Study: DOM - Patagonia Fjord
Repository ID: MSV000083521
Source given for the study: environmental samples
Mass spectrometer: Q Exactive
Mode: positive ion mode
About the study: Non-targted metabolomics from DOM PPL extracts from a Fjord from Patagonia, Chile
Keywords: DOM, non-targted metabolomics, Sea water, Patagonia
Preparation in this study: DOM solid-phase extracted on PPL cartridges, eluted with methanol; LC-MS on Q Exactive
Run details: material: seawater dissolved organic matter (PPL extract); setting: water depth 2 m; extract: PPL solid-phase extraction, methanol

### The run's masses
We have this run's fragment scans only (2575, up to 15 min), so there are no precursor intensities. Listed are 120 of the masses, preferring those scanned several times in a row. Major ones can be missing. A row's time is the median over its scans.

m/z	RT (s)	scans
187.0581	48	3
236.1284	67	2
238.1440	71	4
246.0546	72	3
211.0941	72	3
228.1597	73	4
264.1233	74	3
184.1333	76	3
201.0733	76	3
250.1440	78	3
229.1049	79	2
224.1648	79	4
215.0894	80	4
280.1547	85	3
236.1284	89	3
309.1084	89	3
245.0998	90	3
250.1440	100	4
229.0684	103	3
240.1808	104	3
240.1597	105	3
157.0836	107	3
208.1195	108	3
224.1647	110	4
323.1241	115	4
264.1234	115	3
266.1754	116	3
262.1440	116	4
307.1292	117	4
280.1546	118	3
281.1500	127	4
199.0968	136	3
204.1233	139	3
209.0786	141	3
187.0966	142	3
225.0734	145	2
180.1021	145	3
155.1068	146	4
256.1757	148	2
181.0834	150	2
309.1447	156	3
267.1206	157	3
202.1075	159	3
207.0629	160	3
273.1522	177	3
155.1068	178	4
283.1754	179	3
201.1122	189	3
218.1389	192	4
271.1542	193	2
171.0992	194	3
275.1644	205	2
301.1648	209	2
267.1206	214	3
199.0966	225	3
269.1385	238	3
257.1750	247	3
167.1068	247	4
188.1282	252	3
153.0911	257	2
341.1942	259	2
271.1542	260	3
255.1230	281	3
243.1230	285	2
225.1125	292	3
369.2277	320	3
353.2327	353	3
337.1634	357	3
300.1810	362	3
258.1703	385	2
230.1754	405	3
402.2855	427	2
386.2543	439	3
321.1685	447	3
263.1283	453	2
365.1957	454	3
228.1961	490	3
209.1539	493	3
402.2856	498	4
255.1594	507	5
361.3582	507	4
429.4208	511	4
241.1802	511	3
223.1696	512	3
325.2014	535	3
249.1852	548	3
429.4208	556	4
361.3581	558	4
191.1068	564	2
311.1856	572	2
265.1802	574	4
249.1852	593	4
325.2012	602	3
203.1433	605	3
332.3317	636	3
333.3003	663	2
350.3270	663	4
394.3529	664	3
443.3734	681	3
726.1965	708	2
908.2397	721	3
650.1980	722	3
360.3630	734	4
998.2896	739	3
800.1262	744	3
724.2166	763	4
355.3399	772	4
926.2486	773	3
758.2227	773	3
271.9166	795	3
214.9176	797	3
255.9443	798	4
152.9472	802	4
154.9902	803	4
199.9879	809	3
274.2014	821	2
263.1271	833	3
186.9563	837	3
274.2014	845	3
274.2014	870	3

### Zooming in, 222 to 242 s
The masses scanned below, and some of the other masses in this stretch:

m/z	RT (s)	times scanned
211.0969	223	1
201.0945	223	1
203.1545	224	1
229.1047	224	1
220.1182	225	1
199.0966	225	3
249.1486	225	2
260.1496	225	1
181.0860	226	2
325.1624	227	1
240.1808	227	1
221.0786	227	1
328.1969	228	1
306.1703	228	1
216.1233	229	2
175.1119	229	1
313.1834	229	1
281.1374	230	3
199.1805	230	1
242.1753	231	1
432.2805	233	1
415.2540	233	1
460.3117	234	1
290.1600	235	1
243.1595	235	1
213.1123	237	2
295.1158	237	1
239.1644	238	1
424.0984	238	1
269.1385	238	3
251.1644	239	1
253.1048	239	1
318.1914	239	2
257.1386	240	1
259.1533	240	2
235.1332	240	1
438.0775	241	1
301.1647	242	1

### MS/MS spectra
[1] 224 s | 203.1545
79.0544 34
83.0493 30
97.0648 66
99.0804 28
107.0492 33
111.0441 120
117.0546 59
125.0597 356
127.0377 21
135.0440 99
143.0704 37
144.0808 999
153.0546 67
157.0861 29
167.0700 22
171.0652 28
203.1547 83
Ion C13H19N2+, likely [M+H]+ of C13H18N2; structure open. Estimated probability 0.85.
Annotated peaks:
- 144.0808 C10H10N+ loss of C3H9N
- 203.1547 C13H19N2+ precursor

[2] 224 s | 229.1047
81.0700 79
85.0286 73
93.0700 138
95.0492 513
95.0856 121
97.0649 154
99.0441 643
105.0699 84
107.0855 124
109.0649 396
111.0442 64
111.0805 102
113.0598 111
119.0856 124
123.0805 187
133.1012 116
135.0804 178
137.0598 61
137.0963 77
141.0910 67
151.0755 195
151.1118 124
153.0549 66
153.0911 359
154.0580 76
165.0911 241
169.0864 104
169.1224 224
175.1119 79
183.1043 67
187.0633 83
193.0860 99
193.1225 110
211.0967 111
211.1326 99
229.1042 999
Ion formula probably C9H18NaO5+. This ion alone may not settle the call. Estimated probability 0.85.
Annotated peaks:
- 81.0700 C6H9+
- 85.0286 C4H5O2+
- 93.0700 C7H9+
- 95.0492 C6H7O+
- 95.0856 C7H11+
- 97.0649 C6H9O+
- 99.0441 C5H7O2+
- 105.0699 C8H9+
- 107.0855 C8H11+
- 109.0649 C7H9O+
- 111.0442 C6H7O2+
- 111.0805 C7H11O+
- 113.0598 C6H9O2+
- 119.0856 C9H11+
- 137.0598 C8H9O2+
- 137.0963 C9H13O+
- 141.0910 C8H13O2+
- 151.0755 C9H11O2+
- 153.0911 C9H13O2+
- 169.0864 C9H13O3+
- 229.1042 C9H18NaO5+ precursor

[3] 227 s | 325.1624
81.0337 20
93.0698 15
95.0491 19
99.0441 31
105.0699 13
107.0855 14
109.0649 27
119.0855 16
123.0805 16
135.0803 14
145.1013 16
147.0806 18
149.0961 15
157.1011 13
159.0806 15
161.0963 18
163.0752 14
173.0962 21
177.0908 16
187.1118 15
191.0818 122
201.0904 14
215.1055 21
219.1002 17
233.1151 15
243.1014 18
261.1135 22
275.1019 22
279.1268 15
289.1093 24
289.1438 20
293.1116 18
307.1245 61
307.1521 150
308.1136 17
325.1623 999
Ion formula probably C15H26NaO6+. Estimated probability 0.82.
Annotated peaks:
- 81.0337 C5H5O+
- 93.0698 C7H9+
- 95.0491 C6H7O+
- 99.0441 C5H7O2+
- 105.0699 C8H9+
- 107.0855 C8H11+
- 109.0649 C7H9O+
- 119.0855 C9H11+
- 145.1013 C11H13+
- 147.0806 C10H11O+
- 157.1011 C12H13+
- 159.0806 C11H11O+
- 161.0963 C11H13O+
- 163.0752 C10H11O2+
- 173.0962 C12H13O+
- 177.0908 C11H13O2+
- 187.1118 C13H15O+
- 201.0904 C13H13O2+
- 219.1002 C11H16NaO3+
- 233.1151 C12H18NaO3+ loss of C3H8O3
- 307.1521 C15H24NaO5+ loss of H2O
- 325.1623 C15H26NaO6+ precursor

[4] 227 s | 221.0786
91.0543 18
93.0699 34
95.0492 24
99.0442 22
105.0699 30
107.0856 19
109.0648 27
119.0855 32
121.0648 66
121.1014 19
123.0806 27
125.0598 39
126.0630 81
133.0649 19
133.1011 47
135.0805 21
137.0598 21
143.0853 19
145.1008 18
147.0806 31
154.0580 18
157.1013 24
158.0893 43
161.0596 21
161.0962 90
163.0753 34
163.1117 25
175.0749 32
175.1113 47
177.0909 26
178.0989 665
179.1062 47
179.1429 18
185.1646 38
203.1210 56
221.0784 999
Ion C10H14NaO4+, likely [M+Na]+ of C10H14O4; structure open.

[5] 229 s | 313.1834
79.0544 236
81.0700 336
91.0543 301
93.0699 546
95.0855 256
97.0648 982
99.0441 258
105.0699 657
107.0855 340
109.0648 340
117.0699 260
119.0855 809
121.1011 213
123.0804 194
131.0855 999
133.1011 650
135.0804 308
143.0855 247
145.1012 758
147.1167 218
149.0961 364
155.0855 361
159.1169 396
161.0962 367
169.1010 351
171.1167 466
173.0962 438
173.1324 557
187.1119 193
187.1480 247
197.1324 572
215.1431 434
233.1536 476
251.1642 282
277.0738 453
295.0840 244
Ranked ion formulas (unconfirmed): C17H29O3S+ 0.76. If C17H29O3S+: fragment formulas: 251.1642 C15H23O3+, 233.1536 C15H21O2+, 215.1431 C15H19O+, 197.1324 C15H17+, 187.1480 C14H19+, 173.1324 C13H17+, 171.1167 C13H15+, 169.1010 C13H13+, 161.0962 C11H13O+, 159.1169 C12H15+, 155.0855 C12H11+, 147.1167 C11H15+, 145.1012 C11H13+, 143.0855 C11H11+, 131.0855 C10H11+, 119.0855 C9H11+, 117.0699 C9H9+, 109.0648 C7H9O+, 107.0855 C8H11+, 105.0699 C8H9+, 99.0441 C5H7O2+, 97.0648 C6H9O+, 95.0855 C7H11+, 93.0699 C7H9+, 91.0543 C7H7+, 81.0700 C6H9+, 79.0544 C6H7+. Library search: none.

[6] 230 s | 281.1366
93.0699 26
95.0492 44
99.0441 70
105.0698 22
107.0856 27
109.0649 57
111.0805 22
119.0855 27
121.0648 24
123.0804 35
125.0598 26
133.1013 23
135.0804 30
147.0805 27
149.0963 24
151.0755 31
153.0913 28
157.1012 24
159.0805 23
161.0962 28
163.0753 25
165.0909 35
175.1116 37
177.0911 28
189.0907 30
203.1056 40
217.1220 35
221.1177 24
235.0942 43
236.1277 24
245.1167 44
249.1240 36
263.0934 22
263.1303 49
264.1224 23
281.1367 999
Ion C13H22NaO5+, likely [M+Na]+ of C13H22O5; structure open. A better scan would help confirm this. Estimated probability 0.72.
Annotated peaks:
- 93.0699 C7H9+
- 95.0492 C6H7O+
- 99.0441 C5H7O2+
- 105.0698 C8H9+
- 107.0856 C8H11+
- 109.0649 C7H9O+
- 111.0805 C7H11O+
- 119.0855 C9H11+
- 121.0648 C8H9O+
- 125.0598 C7H9O2+
- 147.0805 C10H11O+
- 151.0755 C9H11O2+
- 153.0913 C9H13O2+
- 157.1012 C12H13+
- 159.0805 C11H11O+
- 161.0962 C11H13O+
- 163.0753 C10H11O2+
- 165.0909 C10H13O2+
- 175.1116 C12H15O+
- 177.0911 C11H13O2+
- 189.0907 C12H13O2+
- 221.1177 C13H17O3+
- 235.0942 C11H16NaO4+ loss of C2H6O
- 281.1367 C13H22NaO5+ precursor

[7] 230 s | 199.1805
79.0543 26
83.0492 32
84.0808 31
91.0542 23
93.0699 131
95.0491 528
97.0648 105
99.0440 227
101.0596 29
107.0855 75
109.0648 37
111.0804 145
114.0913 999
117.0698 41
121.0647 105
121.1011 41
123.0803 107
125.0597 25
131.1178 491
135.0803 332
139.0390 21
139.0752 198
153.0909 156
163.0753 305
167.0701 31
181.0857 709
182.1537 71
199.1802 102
Ion formula probably C11H23N2O+. The call may need more than this one scan. Estimated probability 0.75.
Chance of each structure for C11H22N2O [M+H]+:
- CC(=O)NCCCCNC1CCCC1, p=12%
- not listed, p=88%
Annotated peaks:
- 93.0699 C7H9+
- 95.0491 C6H7O+
- 97.0648 C6H9O+
- 107.0855 C8H11+
- 111.0804 C7H11O+ loss of C4H12N2
- 114.0913 C6H12NO+ loss of C5H11N
- 131.1178 C6H15N2O+ loss of C5H8
- 182.1537 C11H20NO+ loss of NH3
- 199.1802 C11H23N2O+ precursor

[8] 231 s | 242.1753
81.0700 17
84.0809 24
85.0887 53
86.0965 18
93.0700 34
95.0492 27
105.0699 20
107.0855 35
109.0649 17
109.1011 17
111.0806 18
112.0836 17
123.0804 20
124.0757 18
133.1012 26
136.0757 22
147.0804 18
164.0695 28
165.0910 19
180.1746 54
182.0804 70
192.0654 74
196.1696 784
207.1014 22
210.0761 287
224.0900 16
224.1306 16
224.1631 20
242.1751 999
Ion C13H24NO3+, likely [M+H]+ of C13H23NO3; structure open. Estimated probability 0.85.
Annotated peaks:
- 93.0700 C7H9+
- 107.0855 C8H11+
- 180.1746 C12H22N+ loss of CH2O3
- 196.1696 C12H22NO+ loss of CH2O2
- 242.1751 C13H24NO3+ precursor

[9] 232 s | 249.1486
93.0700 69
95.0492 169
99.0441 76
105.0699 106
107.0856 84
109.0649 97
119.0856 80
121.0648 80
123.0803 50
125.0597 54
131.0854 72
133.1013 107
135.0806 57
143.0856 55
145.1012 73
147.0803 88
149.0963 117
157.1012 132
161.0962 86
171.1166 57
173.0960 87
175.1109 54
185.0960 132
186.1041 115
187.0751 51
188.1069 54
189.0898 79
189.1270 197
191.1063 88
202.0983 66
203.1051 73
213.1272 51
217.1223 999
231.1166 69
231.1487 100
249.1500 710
Ion C15H21O3+, likely [M+H]+ of C15H20O3; structure open. Estimated probability 0.84.
Chance of each structure for C15H20O3 [M+H]+:
- O-Methylencecalinol, COc1cc2c(cc1C(C)OC)C=CC(C)(C)O2, p=42%
- Vibranether, COC(c1ccc2c(c1)C=CC(C)(C)O2)C(C)O, p=7%
- COCCc1c(C)cc2c(c1C)C(=O)C(OC)C2, p=3%
- not listed, p=48%
Annotated peaks:
- 93.0700 C7H9+
- 95.0492 C6H7O+
- 99.0441 C5H7O2+
- 105.0699 C8H9+
- 107.0856 C8H11+
- 109.0649 C7H9O+
- 119.0856 C9H11+
- 121.0648 C8H9O+
- 125.0597 C7H9O2+
- 131.0854 C10H11+
- 143.0856 C11H11+
- 145.1012 C11H13+
- 147.0803 C10H11O+
- 157.1012 C12H13+ loss of C3H8O3
- 161.0962 C11H13O+ loss of C4H8O2
- 171.1166 C13H15+ loss of C2H6O3
- 173.0960 C12H13O+ loss of C3H8O2
- 175.1109 C12H15O+ loss of C3H6O2
- 185.0960 C13H13O+
- 186.1041 C13H14O+•
- 187.0751 C12H11O2+
- 189.1270 C13H17O+ loss of C2H4O2
- 191.1063 C12H15O2+ loss of C3H6O
- 213.1272 C15H17O+ loss of 2 H2O
- 217.1223 C14H17O2+ loss of CH4O
- 249.1500 C15H21O3+ precursor

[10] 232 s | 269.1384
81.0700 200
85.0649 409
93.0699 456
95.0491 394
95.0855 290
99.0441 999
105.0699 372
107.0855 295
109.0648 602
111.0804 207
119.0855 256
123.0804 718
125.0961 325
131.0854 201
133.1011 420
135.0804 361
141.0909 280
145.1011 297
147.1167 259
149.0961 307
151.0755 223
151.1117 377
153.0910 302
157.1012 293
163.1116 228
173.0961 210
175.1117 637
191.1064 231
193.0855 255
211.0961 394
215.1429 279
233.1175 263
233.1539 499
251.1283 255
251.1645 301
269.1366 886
Precursor loses H2O to 251.1283, 2 H2O to 233.1175, C6H10O5 to 107.0855. Ranked ion formulas (unconfirmed): C14H21O5+ 0.90. If C14H21O5+: peaks explained: 251.1283 C14H19O4+, 233.1175 C14H17O3+, 211.0961 C11H15O4+, 193.0855 C11H13O3+, 191.1064 C12H15O2+, 175.1117 C12H15O+, 173.0961 C12H13O+, 163.1116 C11H15O+, 157.1012 C12H13+, 153.0910 C9H13O2+, 151.1117 C10H15O+, 151.0755 C9H11O2+, 147.1167 C11H15+, 145.1011 C11H13+, 141.0909 C8H13O2+, 131.0854 C10H11+, 125.0961 C8H13O+, 119.0855 C9H11+, 111.0804 C7H11O+, 109.0648 C7H9O+, 107.0855 C8H11+, 105.0699 C8H9+, 99.0441 C5H7O2+, 95.0855 C7H11+, 95.0491 C6H7O+, 93.0699 C7H9+, 85.0649 C5H9O+, 81.0700 C6H9+. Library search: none. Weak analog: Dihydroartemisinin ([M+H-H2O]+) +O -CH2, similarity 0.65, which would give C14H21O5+.

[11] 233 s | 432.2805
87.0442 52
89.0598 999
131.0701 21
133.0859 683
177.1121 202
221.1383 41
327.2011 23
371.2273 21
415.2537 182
Likely Nonaethylene glycol, OCCOCCOCCOCCOCCOCCOCCOCCOCCO (C18H38O10, [M+NH4]+). Estimated probability 0.88.
Chance of each structure for C18H38O10 [M+NH4]+:
- Nonaethylene glycol, OCCOCCOCCOCCOCCOCCOCCOCCOCCO, p=88%
- not listed, p=12%
Annotated peaks:
- 87.0442 C4H7O2+
- 89.0598 C4H9O2+
- 177.1121 C8H17O4+
- 221.1383 C10H21O5+
- 415.2537 C18H39O10+ loss of NH3

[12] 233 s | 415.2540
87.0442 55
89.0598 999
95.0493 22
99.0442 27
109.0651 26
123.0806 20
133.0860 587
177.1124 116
Comes out with scan 11, and the two masses fit one molecule, C18H38O10, as [M+NH4]+ there and [M+H]+ here. Likely Nonaethylene glycol, OCCOCCOCCOCCOCCOCCOCCOCCOCCO (C18H38O10, [M+H]+). Estimated probability 0.90. Likely class: Organooxygen compounds.
Chance of each structure for C18H38O10 [M+H]+:
- Nonaethylene glycol, OCCOCCOCCOCCOCCOCCOCCOCCOCCO, p=90%
- not listed, p=10%
Annotated peaks:
- 87.0442 C4H7O2+
- 89.0598 C4H9O2+
- 177.1124 C8H17O4+

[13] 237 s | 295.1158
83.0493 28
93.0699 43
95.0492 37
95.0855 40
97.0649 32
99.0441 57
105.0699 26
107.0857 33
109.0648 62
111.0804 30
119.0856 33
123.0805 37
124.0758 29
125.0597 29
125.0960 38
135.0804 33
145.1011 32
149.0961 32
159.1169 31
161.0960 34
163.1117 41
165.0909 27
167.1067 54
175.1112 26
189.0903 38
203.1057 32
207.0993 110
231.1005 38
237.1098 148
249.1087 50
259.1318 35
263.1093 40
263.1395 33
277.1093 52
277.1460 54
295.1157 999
Ion C13H20NaO6+, likely [M+Na]+ of C13H20O6; structure open. Estimated probability 0.76.
Annotated peaks:
- 83.0493 C5H7O+
- 93.0699 C7H9+
- 95.0492 C6H7O+
- 95.0855 C7H11+
- 97.0649 C6H9O+
- 99.0441 C5H7O2+
- 105.0699 C8H9+
- 107.0857 C8H11+
- 109.0648 C7H9O+
- 111.0804 C7H11O+
- 119.0856 C9H11+
- 125.0597 C7H9O2+
- 125.0960 C8H13O+
- 145.1011 C11H13+
- 159.1169 C12H15+
- 161.0960 C11H13O+
- 163.1117 C11H15O+
- 165.0909 C10H13O2+
- 167.1067 C10H15O2+
- 175.1112 C12H15O+
- 189.0903 C12H13O2+
- 207.0993 C10H16NaO3+ loss of C3H4O3
- 237.1098 C11H18NaO4+ loss of C2H2O2
- 295.1157 C13H20NaO6+ precursor

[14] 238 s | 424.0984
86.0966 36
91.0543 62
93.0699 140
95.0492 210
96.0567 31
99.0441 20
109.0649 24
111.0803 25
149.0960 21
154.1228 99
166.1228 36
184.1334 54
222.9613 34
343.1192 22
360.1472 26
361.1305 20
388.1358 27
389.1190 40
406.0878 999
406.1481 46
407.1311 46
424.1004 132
Precursor loses H2O to 406.0878. Small ions: 154.1228 C9H16NO+, 95.0492 C6H7O+, 93.0699 C7H9+, 91.0543 C7H7+. Ranked ion formulas (unconfirmed): C20H23ClNO5S+ 0.35. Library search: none.

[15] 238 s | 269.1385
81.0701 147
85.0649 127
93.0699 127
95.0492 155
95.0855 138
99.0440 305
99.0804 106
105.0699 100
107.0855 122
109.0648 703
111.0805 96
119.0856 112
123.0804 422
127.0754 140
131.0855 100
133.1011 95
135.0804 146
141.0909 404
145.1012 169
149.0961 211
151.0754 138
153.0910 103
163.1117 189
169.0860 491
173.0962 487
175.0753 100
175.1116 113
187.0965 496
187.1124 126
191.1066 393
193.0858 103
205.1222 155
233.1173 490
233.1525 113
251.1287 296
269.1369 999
The ion is C14H21O5+. Estimated probability 0.99.
Annotated peaks:
- 81.0701 C6H9+
- 85.0649 C5H9O+
- 93.0699 C7H9+
- 95.0492 C6H7O+
- 95.0855 C7H11+
- 99.0440 C5H7O2+
- 99.0804 C6H11O+
- 105.0699 C8H9+
- 107.0855 C8H11+
- 109.0648 C7H9O+
- 111.0805 C7H11O+
- 119.0856 C9H11+
- 127.0754 C7H11O2+
- 131.0855 C10H11+
- 141.0909 C8H13O2+
- 145.1012 C11H13+
- 151.0754 C9H11O2+
- 153.0910 C9H13O2+
- 163.1117 C11H15O+
- 169.0860 C9H13O3+
- 173.0962 C12H13O+
- 175.0753 C11H11O2+
- 175.1116 C12H15O+ loss of C2H6O4
- 187.0965 C9H15O4+ loss of C5H6O
- 187.1124 C13H15O+
- 191.1066 C12H15O2+ loss of C2H6O3
- 193.0858 C11H13O3+ loss of C3H8O2
- 205.1222 C13H17O2+ loss of CH2O2 + H2O
- 233.1173 C14H17O3+ loss of 2 H2O
- 251.1287 C14H19O4+ loss of H2O
- 269.1369 C14H21O5+ precursor

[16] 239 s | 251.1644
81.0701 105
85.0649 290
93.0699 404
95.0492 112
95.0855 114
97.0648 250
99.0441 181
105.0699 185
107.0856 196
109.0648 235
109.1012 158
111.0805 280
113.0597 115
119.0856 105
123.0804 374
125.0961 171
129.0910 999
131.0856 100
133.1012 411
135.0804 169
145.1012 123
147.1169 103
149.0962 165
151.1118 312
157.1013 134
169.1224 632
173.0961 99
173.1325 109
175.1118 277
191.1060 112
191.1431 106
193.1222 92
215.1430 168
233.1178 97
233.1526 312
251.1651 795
The ion is C15H23O3+. Estimated probability 1.00.
Annotated peaks:
- 81.0701 C6H9+
- 85.0649 C5H9O+
- 93.0699 C7H9+
- 95.0492 C6H7O+
- 95.0855 C7H11+
- 97.0648 C6H9O+
- 99.0441 C5H7O2+
- 105.0699 C8H9+
- 107.0856 C8H11+
- 109.0648 C7H9O+
- 109.1012 C8H13+
- 111.0805 C7H11O+
- 113.0597 C6H9O2+
- 119.0856 C9H11+
- 125.0961 C8H13O+
- 129.0910 C7H13O2+
- 131.0856 C10H11+
- 145.1012 C11H13+
- 147.1169 C11H15+
- 151.1118 C10H15O+
- 157.1013 C12H13+
- 169.1224 C10H17O2+ loss of C5H6O
- 173.0961 C12H13O+
- 173.1325 C13H17+ loss of C2H6O3
- 175.1118 C12H15O+ loss of C3H8O2
- 191.1060 C12H15O2+ loss of C3H8O
- 191.1431 C13H19O+ loss of C2H4O2
- 193.1222 C12H17O2+ loss of C3H6O
- 215.1430 C15H19O+ loss of 2 H2O
- 251.1651 C15H23O3+ precursor

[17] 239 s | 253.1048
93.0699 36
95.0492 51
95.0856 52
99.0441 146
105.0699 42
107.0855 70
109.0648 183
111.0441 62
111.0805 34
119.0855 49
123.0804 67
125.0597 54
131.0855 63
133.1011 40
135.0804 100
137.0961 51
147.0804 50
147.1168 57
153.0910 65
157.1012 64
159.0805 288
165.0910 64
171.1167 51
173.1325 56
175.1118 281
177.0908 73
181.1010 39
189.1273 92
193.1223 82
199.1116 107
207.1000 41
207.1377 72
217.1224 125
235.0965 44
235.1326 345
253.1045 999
Ion formula probably C11H18NaO5+. Estimated probability 0.66.
Annotated peaks:
- 93.0699 C7H9+
- 95.0492 C6H7O+
- 95.0856 C7H11+
- 99.0441 C5H7O2+
- 105.0699 C8H9+
- 107.0855 C8H11+
- 109.0648 C7H9O+
- 111.0441 C6H7O2+
- 111.0805 C7H11O+
- 119.0855 C9H11+
- 125.0597 C7H9O2+
- 131.0855 C10H11+
- 137.0961 C9H13O+
- 147.0804 C10H11O+
- 153.0910 C9H13O2+
- 159.0805 C11H11O+
- 165.0910 C10H13O2+
- 177.0908 C11H13O2+
- 207.1000 C10H16NaO3+ loss of CH2O2
- 253.1045 C11H18NaO5+ precursor

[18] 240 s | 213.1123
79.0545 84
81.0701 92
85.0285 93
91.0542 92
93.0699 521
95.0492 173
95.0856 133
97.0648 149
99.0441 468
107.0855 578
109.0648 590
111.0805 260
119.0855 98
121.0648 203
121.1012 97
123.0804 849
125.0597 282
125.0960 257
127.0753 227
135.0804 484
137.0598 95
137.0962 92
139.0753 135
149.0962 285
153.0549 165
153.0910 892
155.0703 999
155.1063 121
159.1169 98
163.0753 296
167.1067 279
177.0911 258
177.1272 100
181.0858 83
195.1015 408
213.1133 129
The ion is C11H17O4+. Estimated probability 1.00.
Annotated peaks:
- 79.0545 C6H7+
- 81.0701 C6H9+
- 85.0285 C4H5O2+
- 91.0542 C7H7+
- 93.0699 C7H9+
- 95.0492 C6H7O+
- 95.0856 C7H11+
- 97.0648 C6H9O+
- 99.0441 C5H7O2+
- 107.0855 C8H11+
- 109.0648 C7H9O+
- 111.0805 C7H11O+
- 119.0855 C9H11+ loss of C2H6O4
- 121.0648 C8H9O+ loss of C3H8O3
- 125.0597 C7H9O2+ loss of C4H8O2
- 125.0960 C8H13O+ loss of C3H4O3
- 127.0753 C7H11O2+ loss of C4H6O2
- 137.0598 C8H9O2+ loss of C3H8O2
- 137.0962 C9H13O+ loss of C2H4O3
- 139.0753 C8H11O2+ loss of C3H6O2
- 153.0549 C8H9O3+ loss of C3H8O
- 153.0910 C9H13O2+ loss of C2H4O2
- 155.0703 C8H11O3+ loss of C3H6O
- 155.1063 C9H15O2+ loss of C2H2O2
- 163.0753 C10H11O2+
- 167.1067 C10H15O2+ loss of CH2O2
- 177.0911 C11H13O2+ loss of 2 H2O
- 181.0858 C10H13O3+ loss of CH4O
- 195.1015 C11H15O3+ loss of H2O
- 213.1133 C11H17O4+ precursor

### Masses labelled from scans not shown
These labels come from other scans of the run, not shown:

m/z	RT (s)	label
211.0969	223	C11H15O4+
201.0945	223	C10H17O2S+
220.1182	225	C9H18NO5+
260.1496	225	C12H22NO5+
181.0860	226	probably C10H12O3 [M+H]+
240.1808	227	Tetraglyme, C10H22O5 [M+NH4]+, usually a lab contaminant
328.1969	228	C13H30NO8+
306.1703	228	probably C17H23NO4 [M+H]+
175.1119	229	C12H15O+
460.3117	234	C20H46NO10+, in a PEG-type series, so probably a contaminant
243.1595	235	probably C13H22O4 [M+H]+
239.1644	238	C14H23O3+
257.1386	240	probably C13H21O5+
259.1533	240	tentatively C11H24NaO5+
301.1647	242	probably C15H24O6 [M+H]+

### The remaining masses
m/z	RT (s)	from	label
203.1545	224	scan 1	probably C13H18N2 [M+H]+
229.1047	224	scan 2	tentatively C9H18NaO5+
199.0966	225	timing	probably [M+H]+ of the molecule that gives 221.0786 (C10H14O4)
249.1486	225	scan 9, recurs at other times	probably C15H20O3 [M+H]+ (perhaps background, or a peak's tail)
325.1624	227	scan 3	tentatively C15H26NaO6+
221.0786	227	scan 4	probably C10H14O4 [M+Na]+
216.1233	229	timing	probably [M+NH4]+ of the molecule that gives 221.0786 (C10H14O4)
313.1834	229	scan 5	no label
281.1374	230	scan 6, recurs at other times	probably C13H22O5 [M+Na]+ (perhaps background, or a peak's tail)
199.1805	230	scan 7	tentatively C11H23N2O+
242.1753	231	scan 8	probably C13H23NO3 [M+H]+
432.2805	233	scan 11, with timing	probably [M+NH4]+ of the molecule that gives 415.2540 (likely Nonaethylene glycol), usually a lab contaminant
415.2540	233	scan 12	likely Nonaethylene glycol, C18H38O10 [M+H]+, usually a lab contaminant
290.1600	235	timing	probably [M+NH4]+ of the molecule that gives 295.1158 (C13H20O6)
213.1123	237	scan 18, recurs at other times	C11H17O4+ (perhaps background, or a peak's tail)
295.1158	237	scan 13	probably C13H20O6 [M+Na]+
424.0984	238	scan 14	no label
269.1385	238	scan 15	C14H21O5+
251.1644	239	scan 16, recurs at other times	C15H23O3+ (perhaps background, or a peak's tail)
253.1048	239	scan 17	tentatively C11H18NaO5+
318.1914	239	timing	probably [M+NH4]+ of the molecule that gives 301.1647 (C15H24O6)
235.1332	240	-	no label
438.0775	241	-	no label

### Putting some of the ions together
- At 227 s, 3 masses probably come from one molecule, C10H14O4: 221.0786 [M+Na]+, 199.0966 [M+H]+ and 216.1233 [M+NH4]+.
- At 233 s, 2 masses probably come from one molecule, likely Nonaethylene glycol (C18H38O10), usually a lab contaminant: 415.2540 [M+H]+ and 432.2805 [M+NH4]+.
- At 237 s, 2 masses probably come from one molecule, C13H20O6: 295.1158 [M+Na]+ and 290.1600 [M+NH4]+.
- At 242 s, 2 masses probably come from one molecule, C15H24O6: 301.1647 [M+H]+ and 318.1914 [M+NH4]+.